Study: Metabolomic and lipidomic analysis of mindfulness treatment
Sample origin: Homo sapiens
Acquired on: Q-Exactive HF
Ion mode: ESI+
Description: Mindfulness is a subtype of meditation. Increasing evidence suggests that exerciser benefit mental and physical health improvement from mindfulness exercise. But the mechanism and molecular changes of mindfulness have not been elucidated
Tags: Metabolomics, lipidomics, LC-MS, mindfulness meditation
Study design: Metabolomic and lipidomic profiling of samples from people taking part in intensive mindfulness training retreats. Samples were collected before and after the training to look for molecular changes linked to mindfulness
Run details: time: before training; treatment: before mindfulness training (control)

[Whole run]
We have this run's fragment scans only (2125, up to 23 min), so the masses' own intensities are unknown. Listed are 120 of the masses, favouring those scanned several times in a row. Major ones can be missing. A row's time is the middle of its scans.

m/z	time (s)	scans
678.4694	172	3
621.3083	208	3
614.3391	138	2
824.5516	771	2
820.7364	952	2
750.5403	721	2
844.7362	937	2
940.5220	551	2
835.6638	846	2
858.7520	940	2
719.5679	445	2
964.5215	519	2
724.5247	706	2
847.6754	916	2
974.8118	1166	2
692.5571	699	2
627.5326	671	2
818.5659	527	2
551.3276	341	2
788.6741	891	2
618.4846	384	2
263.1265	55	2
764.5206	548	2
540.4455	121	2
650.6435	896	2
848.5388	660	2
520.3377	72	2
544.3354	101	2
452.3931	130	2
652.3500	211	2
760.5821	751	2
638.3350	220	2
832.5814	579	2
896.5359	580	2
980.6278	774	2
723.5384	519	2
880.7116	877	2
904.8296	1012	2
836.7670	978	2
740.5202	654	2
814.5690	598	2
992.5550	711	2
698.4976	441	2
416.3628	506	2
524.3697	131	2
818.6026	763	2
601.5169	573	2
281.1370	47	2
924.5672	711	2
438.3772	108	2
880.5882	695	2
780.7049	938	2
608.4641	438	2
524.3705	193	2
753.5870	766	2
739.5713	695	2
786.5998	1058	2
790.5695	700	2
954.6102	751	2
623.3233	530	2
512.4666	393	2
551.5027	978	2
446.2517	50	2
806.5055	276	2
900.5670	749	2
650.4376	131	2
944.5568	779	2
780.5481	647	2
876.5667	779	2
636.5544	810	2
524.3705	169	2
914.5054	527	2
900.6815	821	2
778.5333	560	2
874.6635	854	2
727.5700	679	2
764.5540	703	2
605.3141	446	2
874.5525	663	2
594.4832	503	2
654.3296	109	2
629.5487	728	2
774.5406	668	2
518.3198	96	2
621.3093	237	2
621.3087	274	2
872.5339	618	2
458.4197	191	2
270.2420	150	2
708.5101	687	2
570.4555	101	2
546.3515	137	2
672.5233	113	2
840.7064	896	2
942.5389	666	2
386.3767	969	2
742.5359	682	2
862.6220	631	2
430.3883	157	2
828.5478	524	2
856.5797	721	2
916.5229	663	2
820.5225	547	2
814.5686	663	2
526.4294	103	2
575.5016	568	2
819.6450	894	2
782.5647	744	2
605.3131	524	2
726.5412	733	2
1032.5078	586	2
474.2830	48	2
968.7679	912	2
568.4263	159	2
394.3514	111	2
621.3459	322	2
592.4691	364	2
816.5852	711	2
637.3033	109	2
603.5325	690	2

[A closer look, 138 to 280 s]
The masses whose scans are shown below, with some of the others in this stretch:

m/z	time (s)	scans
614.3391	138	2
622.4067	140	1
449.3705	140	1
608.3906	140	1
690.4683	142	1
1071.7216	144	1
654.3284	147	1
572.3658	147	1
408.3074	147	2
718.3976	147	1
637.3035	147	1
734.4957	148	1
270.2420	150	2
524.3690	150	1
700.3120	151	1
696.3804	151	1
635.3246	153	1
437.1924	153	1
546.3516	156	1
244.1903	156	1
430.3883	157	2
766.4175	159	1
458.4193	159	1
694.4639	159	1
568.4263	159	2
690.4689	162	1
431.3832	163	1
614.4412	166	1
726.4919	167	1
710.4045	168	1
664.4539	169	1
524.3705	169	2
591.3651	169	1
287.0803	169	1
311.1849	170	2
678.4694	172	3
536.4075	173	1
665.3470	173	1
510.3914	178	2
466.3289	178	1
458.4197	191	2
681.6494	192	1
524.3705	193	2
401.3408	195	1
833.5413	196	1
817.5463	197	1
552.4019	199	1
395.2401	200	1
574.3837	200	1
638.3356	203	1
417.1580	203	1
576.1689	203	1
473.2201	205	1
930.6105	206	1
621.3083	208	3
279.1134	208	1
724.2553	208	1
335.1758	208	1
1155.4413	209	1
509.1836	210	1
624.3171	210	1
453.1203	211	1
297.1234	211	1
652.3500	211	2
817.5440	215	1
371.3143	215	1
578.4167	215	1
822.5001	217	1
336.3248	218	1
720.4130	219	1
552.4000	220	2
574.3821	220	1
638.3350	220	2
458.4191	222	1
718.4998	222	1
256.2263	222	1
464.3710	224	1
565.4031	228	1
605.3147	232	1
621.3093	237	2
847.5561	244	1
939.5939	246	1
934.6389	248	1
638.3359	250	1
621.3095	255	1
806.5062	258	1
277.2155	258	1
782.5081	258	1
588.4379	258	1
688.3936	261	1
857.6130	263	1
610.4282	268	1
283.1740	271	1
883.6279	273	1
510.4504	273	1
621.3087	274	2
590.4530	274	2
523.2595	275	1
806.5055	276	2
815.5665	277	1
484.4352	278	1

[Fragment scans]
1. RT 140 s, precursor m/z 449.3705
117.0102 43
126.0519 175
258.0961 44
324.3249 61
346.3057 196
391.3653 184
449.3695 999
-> C25H50N2NaO3+; most likely C25H50N2O3 as [M+Na]+. No structure assigned. Another ion of the same compound would help confirm this. (p = 0.78)

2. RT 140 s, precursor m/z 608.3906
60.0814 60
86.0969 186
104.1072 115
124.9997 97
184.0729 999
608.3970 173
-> Assigned product ions: 184.0729 C5H15NO4P+, 124.9997 C2H6O4P+, 104.1072 C5H14NO+, 86.0969 C5H12N+. A weak lead: PC 22:1;O, C30H58NO9P, [M+H]+. (p = 0.79)

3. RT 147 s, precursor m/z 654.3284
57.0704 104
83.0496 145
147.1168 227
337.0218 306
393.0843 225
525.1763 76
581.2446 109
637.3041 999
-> Mass differences fit NH3 to 637.3041. Fragment formulas: 637.3041 C33H51O8P2+, 147.1168 C11H15+, 83.0496 C5H7O+. [M+NH4]+ of C33H50O8P2; best candidate, uncertain: CC(C)(C)c1ccc(OP2(=O)OCC3(CO2)COP(=O)(Oc2ccc(C(C)(C)C)cc2C(C)(C)C)OC3)c(C(C)(C)C)c1. (p = 0.62).
Candidates for C33H50O8P2 [M+NH4]+, with the chance of each:
  CC(C)(C)c1ccc(OP2(=O)OCC3(CO2)COP(=O)(Oc2ccc(C(C)(C)C)cc2C(C)(C)C)OC3)c(C(C)(C)C)c1: 0.62
  none of these: 0.38

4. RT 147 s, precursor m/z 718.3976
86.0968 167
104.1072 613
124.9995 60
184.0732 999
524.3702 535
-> Fragments with one fitting formula: 104.1072 C5H14NO+, 86.0968 C5H12N+. Often a marker: 104.1072 (choline); isomers are possible.

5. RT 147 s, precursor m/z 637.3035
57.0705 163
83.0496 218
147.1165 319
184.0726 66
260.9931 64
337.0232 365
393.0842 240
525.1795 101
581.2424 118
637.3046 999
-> Comes out with scan 3, and the two masses fit one molecule, C33H50O8P2, as [M+NH4]+ there and [M+H]+ here. The ion is then C33H51O8P2+.
Candidates for C33H50O8P2 [M+H]+, with the chance of each:
  CC(C)(C)c1ccc(OP2(=O)OCC3(CO2)COP(=O)(Oc2ccc(C(C)(C)C)cc2C(C)(C)C)OC3)c(C(C)(C)C)c1: 0.38
  CC(C)(C)c1cccc(C(C)(C)C)c1OP1(=O)OCC2(CO1)COP(=O)(Oc1c(C(C)(C)C)cccc1C(C)(C)C)OC2 (in silico): 0.04
  none of these: 0.58

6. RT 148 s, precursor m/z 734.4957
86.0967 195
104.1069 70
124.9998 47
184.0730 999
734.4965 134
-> Likely the lipid PS 32:1 (C38H72NO10P, [M+H]+). (p = 0.89)

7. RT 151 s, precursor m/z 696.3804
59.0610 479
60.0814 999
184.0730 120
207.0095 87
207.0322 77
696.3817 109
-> Fragments with one fitting formula: 60.0814 C3H10N+, 59.0610 C2H7N2+.

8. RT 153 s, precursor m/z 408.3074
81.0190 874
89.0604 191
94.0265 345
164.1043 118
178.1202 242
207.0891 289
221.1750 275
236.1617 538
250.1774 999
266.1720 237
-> Fragments with one fitting formula: 89.0604 C4H9O2+. Often a marker: 89.0604 (polyethylene glycol unit); isomers are possible.

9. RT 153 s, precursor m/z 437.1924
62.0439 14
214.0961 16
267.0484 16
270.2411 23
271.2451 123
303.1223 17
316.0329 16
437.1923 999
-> C24H30NaO6+; most likely C24H30O6 as [M+Na]+. No structure assigned.

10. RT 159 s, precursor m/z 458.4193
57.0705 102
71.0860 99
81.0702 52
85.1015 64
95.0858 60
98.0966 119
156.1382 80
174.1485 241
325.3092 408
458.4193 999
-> Ion formula C27H56NO4+; adduct and structure open. (p = 0.98) Class: Fatty Acyls.

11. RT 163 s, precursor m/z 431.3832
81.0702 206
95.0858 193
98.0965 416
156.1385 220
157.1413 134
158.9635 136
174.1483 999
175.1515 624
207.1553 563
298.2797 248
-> Fragments with one fitting formula: 156.1385 C9H18NO+, 98.0965 C6H12N+, 95.0858 C7H11+, 81.0702 C6H9+.

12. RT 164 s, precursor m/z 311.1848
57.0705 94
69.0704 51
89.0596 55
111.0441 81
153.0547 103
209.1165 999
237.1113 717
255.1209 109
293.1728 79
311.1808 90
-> C17H27O5+; most likely C17H26O5 as [M+H]+. No structure assigned.

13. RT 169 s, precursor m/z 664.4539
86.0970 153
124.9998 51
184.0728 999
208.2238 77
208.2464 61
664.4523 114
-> Likely the lipid PC 26:1;O (C34H66NO9P, [M+H]+). (p = 0.76)

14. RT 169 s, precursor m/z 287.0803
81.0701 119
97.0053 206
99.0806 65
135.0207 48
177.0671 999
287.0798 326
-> Tentatively CCC1(COP(C)(=O)OC)COP(C)(=O)OC1 or a related isomer (C9H20O6P2, [M+H]+). (p = 0.53).
Candidates for C9H20O6P2 [M+H]+, with the chance of each:
  CCC1(COP(C)(=O)OC)COP(C)(=O)OC1: 0.48
  none of these: 0.52

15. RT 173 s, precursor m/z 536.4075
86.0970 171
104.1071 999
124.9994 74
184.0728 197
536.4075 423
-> Fragments: 184.0728 C5H15NO4P+, 124.9994 C2H6O4P+, 104.1071 C5H14NO+, 86.0970 C5H12N+. Likely the lipid LPC O-20:1 (C28H58NO6P, [M+H]+). (p = 0.87)

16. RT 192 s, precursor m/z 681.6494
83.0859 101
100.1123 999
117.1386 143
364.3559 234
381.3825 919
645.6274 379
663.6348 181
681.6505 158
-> Peaks explained: 117.1386 C6H17N2+, 100.1123 C6H14N+, 83.0859 C6H11+. Tentatively CCCCCCC(O)CCCCCCCCCCC(=O)NCCCCCCNC(=O)CCCCCCCCCCC(O)CCCCCC or a related isomer (C42H84N2O4, [M+H]+).

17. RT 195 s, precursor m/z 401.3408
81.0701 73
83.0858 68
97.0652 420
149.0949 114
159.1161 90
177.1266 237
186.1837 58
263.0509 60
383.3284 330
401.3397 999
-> Ion formula C27H45O2+; adduct and structure open. A better scan would help confirm this.

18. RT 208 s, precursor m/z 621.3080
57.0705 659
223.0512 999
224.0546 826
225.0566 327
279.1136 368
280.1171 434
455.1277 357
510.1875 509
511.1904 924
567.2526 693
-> Ion formula C33H51O7P2+; adduct and structure open. A better scan would help confirm this. Some main peaks are unassigned, so the spectrum may be mixed.

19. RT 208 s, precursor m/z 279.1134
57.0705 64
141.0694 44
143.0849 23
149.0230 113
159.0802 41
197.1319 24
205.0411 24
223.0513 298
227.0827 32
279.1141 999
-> Mass differences fit C4H8 to 223.0513. Fragments with one fitting formula: 57.0705 C4H9+. Tentative formulas, best first: C15H20O3P+ 0.26.

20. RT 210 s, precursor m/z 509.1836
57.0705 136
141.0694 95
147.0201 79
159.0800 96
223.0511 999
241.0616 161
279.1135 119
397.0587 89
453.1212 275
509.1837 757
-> Likely metal adduct ion. (p = 0.66)

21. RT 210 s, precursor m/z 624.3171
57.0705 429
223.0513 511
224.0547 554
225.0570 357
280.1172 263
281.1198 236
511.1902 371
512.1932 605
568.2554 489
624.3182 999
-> Fragments with one fitting formula: 57.0705 C4H9+.

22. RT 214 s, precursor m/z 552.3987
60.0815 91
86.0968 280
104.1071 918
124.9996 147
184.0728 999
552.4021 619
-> Lipid: LPC 20:0 (C28H58NO7P, [M+H]+).

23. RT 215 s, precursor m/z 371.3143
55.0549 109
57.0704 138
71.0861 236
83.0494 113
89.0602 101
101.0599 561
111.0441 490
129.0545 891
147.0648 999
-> Di(2-ethylhexyl) adipate, C22H42O4, [M+H]+, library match (level 2). SMILES CCCCC(CC)COC(=O)CCCCC(=O)OCC(CC)CCCC Isomers are not excluded.

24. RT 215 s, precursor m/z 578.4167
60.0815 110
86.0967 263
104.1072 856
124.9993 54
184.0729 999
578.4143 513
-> LPC 22:1, C30H60NO7P, [M+H]+; lysophosphatidylcholine by its class-specific fragments.

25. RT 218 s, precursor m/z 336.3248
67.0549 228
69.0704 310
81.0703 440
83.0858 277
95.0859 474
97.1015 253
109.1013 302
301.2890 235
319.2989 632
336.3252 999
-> Peaks explained: 319.2989 C22H39O+, 109.1013 C8H13+, 95.0859 C7H11+, 83.0858 C6H11+, 81.0703 C6H9+, 69.0704 C5H9+. Ion formula C22H42NO+; adduct and structure open. (p = 0.99)

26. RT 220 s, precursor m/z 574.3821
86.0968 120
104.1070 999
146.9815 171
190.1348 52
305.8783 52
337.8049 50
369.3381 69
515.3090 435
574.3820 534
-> Elutes with scan 22, and the two masses fit one molecule, C28H58NO7P, as [M+H]+ there and [M+Na]+ here. The ion is then C28H58NNaO7P+.

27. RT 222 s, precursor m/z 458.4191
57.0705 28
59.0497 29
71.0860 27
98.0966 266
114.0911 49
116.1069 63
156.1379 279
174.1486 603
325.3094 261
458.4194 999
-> Ion formula C27H56NO4+; adduct and structure open. (p = 0.99)

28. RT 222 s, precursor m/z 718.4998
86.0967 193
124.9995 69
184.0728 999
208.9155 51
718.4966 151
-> Tentative formulas, best first: C38H73NO9P+ 0.78. Top candidate: [M+H]+ of C38H72NO9P. Under C38H73NO9P+: assigned product ions: 184.0728 C5H15NO4P+, 124.9995 C2H6O4P+, 86.0967 C5H12N+.

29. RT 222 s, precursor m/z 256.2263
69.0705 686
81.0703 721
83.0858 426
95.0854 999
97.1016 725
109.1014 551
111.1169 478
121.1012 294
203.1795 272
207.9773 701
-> C15H30NO2+; most likely C15H26O2 as [M+NH4]+. No structure assigned. (p = 0.84)

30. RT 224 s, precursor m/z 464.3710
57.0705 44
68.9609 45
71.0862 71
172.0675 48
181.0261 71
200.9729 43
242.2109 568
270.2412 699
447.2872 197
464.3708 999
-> Best ion formula, uncertain: C26H51NNaO4+. Another ion of the same compound would help confirm this.

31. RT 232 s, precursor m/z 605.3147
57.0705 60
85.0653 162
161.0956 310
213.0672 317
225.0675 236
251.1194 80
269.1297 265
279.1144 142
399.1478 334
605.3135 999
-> Assigned product ions: 399.1478 C19H29O5P2+, 269.1297 C14H22O3P+, 213.0672 C10H14O3P+, 161.0956 C11H13O+. [M+H]+ of C33H50O6P2; best candidate, uncertain: Bis (2,4-di-tert-butylphenyl) pentaerythritol diphosphite, CC(C)(C)c1ccc(OP2OCC3(CO2)COP(Oc2ccc(C(C)(C)C)cc2C(C)(C)C)OC3)c(C(C)(C)C)c1. (p = 0.67).
Candidates for C33H50O6P2 [M+H]+, with the chance of each:
  Bis (2,4-di-tert-butylphenyl) pentaerythritol diphosphite, CC(C)(C)c1ccc(OP2OCC3(CO2)COP(Oc2ccc(C(C)(C)C)cc2C(C)(C)C)OC3)c(C(C)(C)C)c1: 0.67
  none of these: 0.33

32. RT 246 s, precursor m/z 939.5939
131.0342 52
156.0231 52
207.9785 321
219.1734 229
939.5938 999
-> Best ion formula, uncertain: C56H84NaO10+. Another ion of the same compound would help confirm this.

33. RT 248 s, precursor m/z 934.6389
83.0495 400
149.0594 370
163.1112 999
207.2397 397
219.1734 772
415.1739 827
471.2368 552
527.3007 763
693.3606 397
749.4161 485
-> [M+NH4]+ of C56H84O10, probably CC(C)(C)c1cc(CCC(=O)OCC(CO)(COC(=O)CCc2cc(C(C)(C)C)c(O)c(C(C)(C)C)c2)COC(=O)CCc2cc(C(C)(C)C)c(O)c(C(C)(C)C)c2)cc(C(C)(C)C)c1O.

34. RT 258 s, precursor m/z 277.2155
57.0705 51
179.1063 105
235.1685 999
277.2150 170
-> Fragments: 179.1063 C11H15O2+, 57.0705 C4H9+. C18H29O2+; most likely C18H28O2 as [M+H]+. No structure assigned.

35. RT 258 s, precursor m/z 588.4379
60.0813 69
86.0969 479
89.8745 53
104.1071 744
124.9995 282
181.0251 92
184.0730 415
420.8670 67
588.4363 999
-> Fragment formulas: 184.0730 C5H15NO4P+, 124.9995 C2H6O4P+, 104.1071 C5H14NO+, 86.0969 C5H12N+. A weak lead: LPC O-24:3, C32H63NO6P, [M]+. (p = 0.50)

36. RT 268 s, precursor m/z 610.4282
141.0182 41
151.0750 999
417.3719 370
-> C34H60NO8+; most likely C34H56O8 as [M+NH4]+. No structure assigned. (p = 0.99).
Candidates for C34H56O8 [M+NH4]+, with the chance of each:
  Cc1c(OC2OC(C(=O)O)C(O)C(O)C2O)cc2c(c1C)OC(C)(CCCC(C)CCCC(C)CCCC(C)C)CC2 (in silico): 0.18
  Cc1cc(OC2OC(C(=O)O)C(O)C(O)C2O)c(C)c2c1OC(C)(CCCC(C)CCCC(C)CCCC(C)C)CC2 (in silico): 0.03
  none of these: 0.79

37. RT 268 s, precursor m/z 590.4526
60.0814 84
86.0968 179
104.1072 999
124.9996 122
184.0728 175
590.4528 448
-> Assigned ions: 184.0728 C5H15NO4P+, 104.1072 C5H14NO+, 86.0968 C5H12N+. Ion formula C32H65NO6P+; adduct and structure open. (p = 0.98)

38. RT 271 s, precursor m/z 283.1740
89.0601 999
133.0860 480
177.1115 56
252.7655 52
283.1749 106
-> Hexaethylene glycol, OCCOCCOCCOCCOCCOCCO or a close isomer (C12H26O7, [M+H]+). (p = 0.94).
Candidates for C12H26O7 [M+H]+, with the chance of each:
  Hexaethylene glycol, OCCOCCOCCOCCOCCOCCO: 0.47
  none of these: 0.53

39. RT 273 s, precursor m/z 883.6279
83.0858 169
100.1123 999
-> Fragments with one fitting formula: 100.1123 C6H14N+, 83.0858 C6H11+.

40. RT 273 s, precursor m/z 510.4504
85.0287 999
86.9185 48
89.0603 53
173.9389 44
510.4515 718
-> Best ion formula, uncertain: C31H60NO4+. (p = 0.84)

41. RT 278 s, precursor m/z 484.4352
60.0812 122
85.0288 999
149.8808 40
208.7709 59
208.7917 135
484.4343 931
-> Peaks explained: 85.0288 C4H5O2+, 60.0812 C3H10N+. Best ion formula, uncertain: C29H58NO4+. (p = 0.85)

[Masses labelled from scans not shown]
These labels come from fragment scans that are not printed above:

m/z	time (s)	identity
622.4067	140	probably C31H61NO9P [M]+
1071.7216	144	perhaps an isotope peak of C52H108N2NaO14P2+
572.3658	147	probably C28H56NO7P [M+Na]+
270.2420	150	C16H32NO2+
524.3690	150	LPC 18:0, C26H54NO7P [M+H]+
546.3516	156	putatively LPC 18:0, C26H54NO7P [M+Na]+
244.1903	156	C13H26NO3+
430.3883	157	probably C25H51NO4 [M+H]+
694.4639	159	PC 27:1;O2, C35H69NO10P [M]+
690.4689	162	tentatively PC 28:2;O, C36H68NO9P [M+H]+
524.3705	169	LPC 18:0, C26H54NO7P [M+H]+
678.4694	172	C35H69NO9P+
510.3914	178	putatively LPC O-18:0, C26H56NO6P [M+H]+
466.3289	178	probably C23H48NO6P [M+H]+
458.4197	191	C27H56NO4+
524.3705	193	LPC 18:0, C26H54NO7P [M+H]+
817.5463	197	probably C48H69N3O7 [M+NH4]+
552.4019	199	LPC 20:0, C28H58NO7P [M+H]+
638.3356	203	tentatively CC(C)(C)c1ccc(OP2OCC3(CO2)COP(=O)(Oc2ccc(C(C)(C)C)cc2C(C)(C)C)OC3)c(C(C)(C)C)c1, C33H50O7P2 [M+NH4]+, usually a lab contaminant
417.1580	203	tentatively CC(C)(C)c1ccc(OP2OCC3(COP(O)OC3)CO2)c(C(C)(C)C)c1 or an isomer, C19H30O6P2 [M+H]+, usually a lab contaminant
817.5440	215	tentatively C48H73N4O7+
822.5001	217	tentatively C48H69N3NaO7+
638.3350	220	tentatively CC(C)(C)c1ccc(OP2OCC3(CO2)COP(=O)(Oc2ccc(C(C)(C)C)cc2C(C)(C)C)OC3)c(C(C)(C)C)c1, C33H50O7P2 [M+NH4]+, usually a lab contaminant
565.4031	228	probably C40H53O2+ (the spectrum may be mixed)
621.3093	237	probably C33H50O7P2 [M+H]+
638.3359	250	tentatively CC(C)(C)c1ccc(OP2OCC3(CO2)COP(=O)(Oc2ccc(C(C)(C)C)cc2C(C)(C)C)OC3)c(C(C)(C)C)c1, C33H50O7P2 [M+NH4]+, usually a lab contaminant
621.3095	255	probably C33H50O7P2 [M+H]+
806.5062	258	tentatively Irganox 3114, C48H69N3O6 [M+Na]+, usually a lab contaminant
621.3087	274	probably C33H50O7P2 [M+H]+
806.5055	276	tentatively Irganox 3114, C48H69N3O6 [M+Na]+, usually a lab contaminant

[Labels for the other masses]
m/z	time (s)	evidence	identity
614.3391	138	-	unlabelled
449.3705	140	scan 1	probably C25H50N2O3 [M+Na]+
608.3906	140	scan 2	tentatively PC 22:1;O, C30H58NO9P [M+H]+
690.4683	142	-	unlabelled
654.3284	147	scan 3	tentatively CC(C)(C)c1ccc(OP2(=O)OCC3(CO2)COP(=O)(Oc2ccc(C(C)(C)C)cc2C(C)(C)C)OC3)c(C(C)(C)C)c1, C33H50O8P2 [M+NH4]+, usually a lab contaminant
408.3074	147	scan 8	unlabelled
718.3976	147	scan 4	unlabelled
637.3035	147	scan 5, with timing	probably [M+H]+ of the molecule that gives 654.3284 (C33H50O8P2), usually a lab contaminant
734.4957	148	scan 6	likely PS 32:1, C38H72NO10P [M+H]+
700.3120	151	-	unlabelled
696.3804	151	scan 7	unlabelled
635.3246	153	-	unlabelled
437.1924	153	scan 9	probably C24H30O6 [M+Na]+
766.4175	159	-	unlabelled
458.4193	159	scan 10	C27H56NO4+
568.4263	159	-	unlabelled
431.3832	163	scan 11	unlabelled
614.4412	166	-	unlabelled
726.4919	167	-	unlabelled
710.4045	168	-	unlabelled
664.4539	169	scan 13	likely PC 26:1;O, C34H66NO9P [M+H]+
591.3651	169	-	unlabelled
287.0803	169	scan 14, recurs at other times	tentatively CCC1(COP(C)(=O)OC)COP(C)(=O)OC1 or an isomer, C9H20O6P2 [M+H]+, usually a lab contaminant (perhaps background, or a peak's tail)
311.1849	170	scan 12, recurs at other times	probably C17H26O5 [M+H]+ (perhaps background, or a peak's tail)
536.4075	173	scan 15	likely LPC O-20:1, C28H58NO6P [M+H]+
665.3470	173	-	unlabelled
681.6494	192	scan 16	tentatively CCCCCCC(O)CCCCCCCCCCC(=O)NCCCCCCNC(=O)CCCCCCCCCCC(O)CCCCCC or an isomer, C42H84N2O4 [M+H]+, usually a lab contaminant
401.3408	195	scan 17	probably C27H45O2+
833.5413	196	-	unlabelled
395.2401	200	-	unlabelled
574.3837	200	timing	probably [M+Na]+ of the molecule that gives 552.4019 (LPC 20:0)
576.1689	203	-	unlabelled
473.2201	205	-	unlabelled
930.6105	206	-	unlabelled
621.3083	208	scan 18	probably C33H51O7P2+ (the spectrum may be mixed)
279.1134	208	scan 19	unlabelled
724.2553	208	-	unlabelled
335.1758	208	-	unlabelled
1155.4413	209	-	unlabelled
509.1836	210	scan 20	probably a metal adduct ion
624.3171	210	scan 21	unlabelled
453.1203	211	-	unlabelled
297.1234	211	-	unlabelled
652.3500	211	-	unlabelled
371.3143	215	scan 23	putatively Di(2-ethylhexyl) adipate, C22H42O4 [M+H]+, usually a lab contaminant
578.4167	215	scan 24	LPC 22:1, C30H60NO7P [M+H]+
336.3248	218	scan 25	C22H42NO+
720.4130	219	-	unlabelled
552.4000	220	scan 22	LPC 20:0, C28H58NO7P [M+H]+
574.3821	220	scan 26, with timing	probably [M+Na]+ of the molecule that gives 552.4000 (LPC 20:0)
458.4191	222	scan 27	C27H56NO4+
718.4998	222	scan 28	unlabelled
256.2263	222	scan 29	probably C15H26O2 [M+NH4]+
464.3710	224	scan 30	tentatively C26H51NNaO4+
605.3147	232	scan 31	tentatively Bis (2,4-di-tert-butylphenyl) pentaerythritol diphosphite, C33H50O6P2 [M+H]+, usually a lab contaminant
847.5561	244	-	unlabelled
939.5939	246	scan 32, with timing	probably [M+Na]+ of the molecule that gives 934.6389 (C56H84O10), usually a lab contaminant
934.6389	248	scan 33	likely CC(C)(C)c1cc(CCC(=O)OCC(CO)(COC(=O)CCc2cc(C(C)(C)C)c(O)c(C(C)(C)C)c2)COC(=O)CCc2cc(C(C)(C)C)c(O)c(C(C)(C)C)c2)cc(C(C)(C)C)c1O, C56H84O10 [M+NH4]+, usually a lab contaminant
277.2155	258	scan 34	probably C18H28O2 [M+H]+
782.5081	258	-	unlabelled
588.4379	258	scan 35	tentatively LPC O-24:3, C32H63NO6P [M]+
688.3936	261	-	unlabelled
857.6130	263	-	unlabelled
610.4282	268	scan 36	probably C34H56O8 [M+NH4]+
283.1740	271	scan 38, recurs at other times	Hexaethylene glycol or an isomer, C12H26O7 [M+H]+, usually a lab contaminant (perhaps background, or a peak's tail)
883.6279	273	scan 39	unlabelled
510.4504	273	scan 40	tentatively C31H60NO4+
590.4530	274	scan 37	C32H65NO6P+
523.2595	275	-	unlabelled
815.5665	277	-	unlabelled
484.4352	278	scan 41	tentatively C29H58NO4+

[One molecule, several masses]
- At 147 s, 2 masses probably come from one molecule, tentatively CC(C)(C)c1ccc(OP2(=O)OCC3(CO2)COP(=O)(Oc2ccc(C(C)(C)C)cc2C(C)(C)C)OC3)c(C(C)(C)C)c1 (C33H50O8P2), usually a lab contaminant: 654.3284 [M+NH4]+ and 637.3035 [M+H]+.
- At 199 s, 2 masses probably come from one molecule, LPC 20:0 (C28H58NO7P): 552.4019 [M+H]+ and 574.3837 [M+Na]+.
- At 220 s, 2 masses probably come from one molecule, LPC 20:0 (C28H58NO7P): 552.4000 [M+H]+ and 574.3821 [M+Na]+.
- At 248 s, 2 masses probably come from one molecule, likely CC(C)(C)c1cc(CCC(=O)OCC(CO)(COC(=O)CCc2cc(C(C)(C)C)c(O)c(C(C)(C)C)c2)COC(=O)CCc2cc(C(C)(C)C)c(O)c(C(C)(C)C)c2)cc(C(C)(C)C)c1O (C56H84O10), usually a lab contaminant: 934.6389 [M+NH4]+ and 939.5939 [M+Na]+.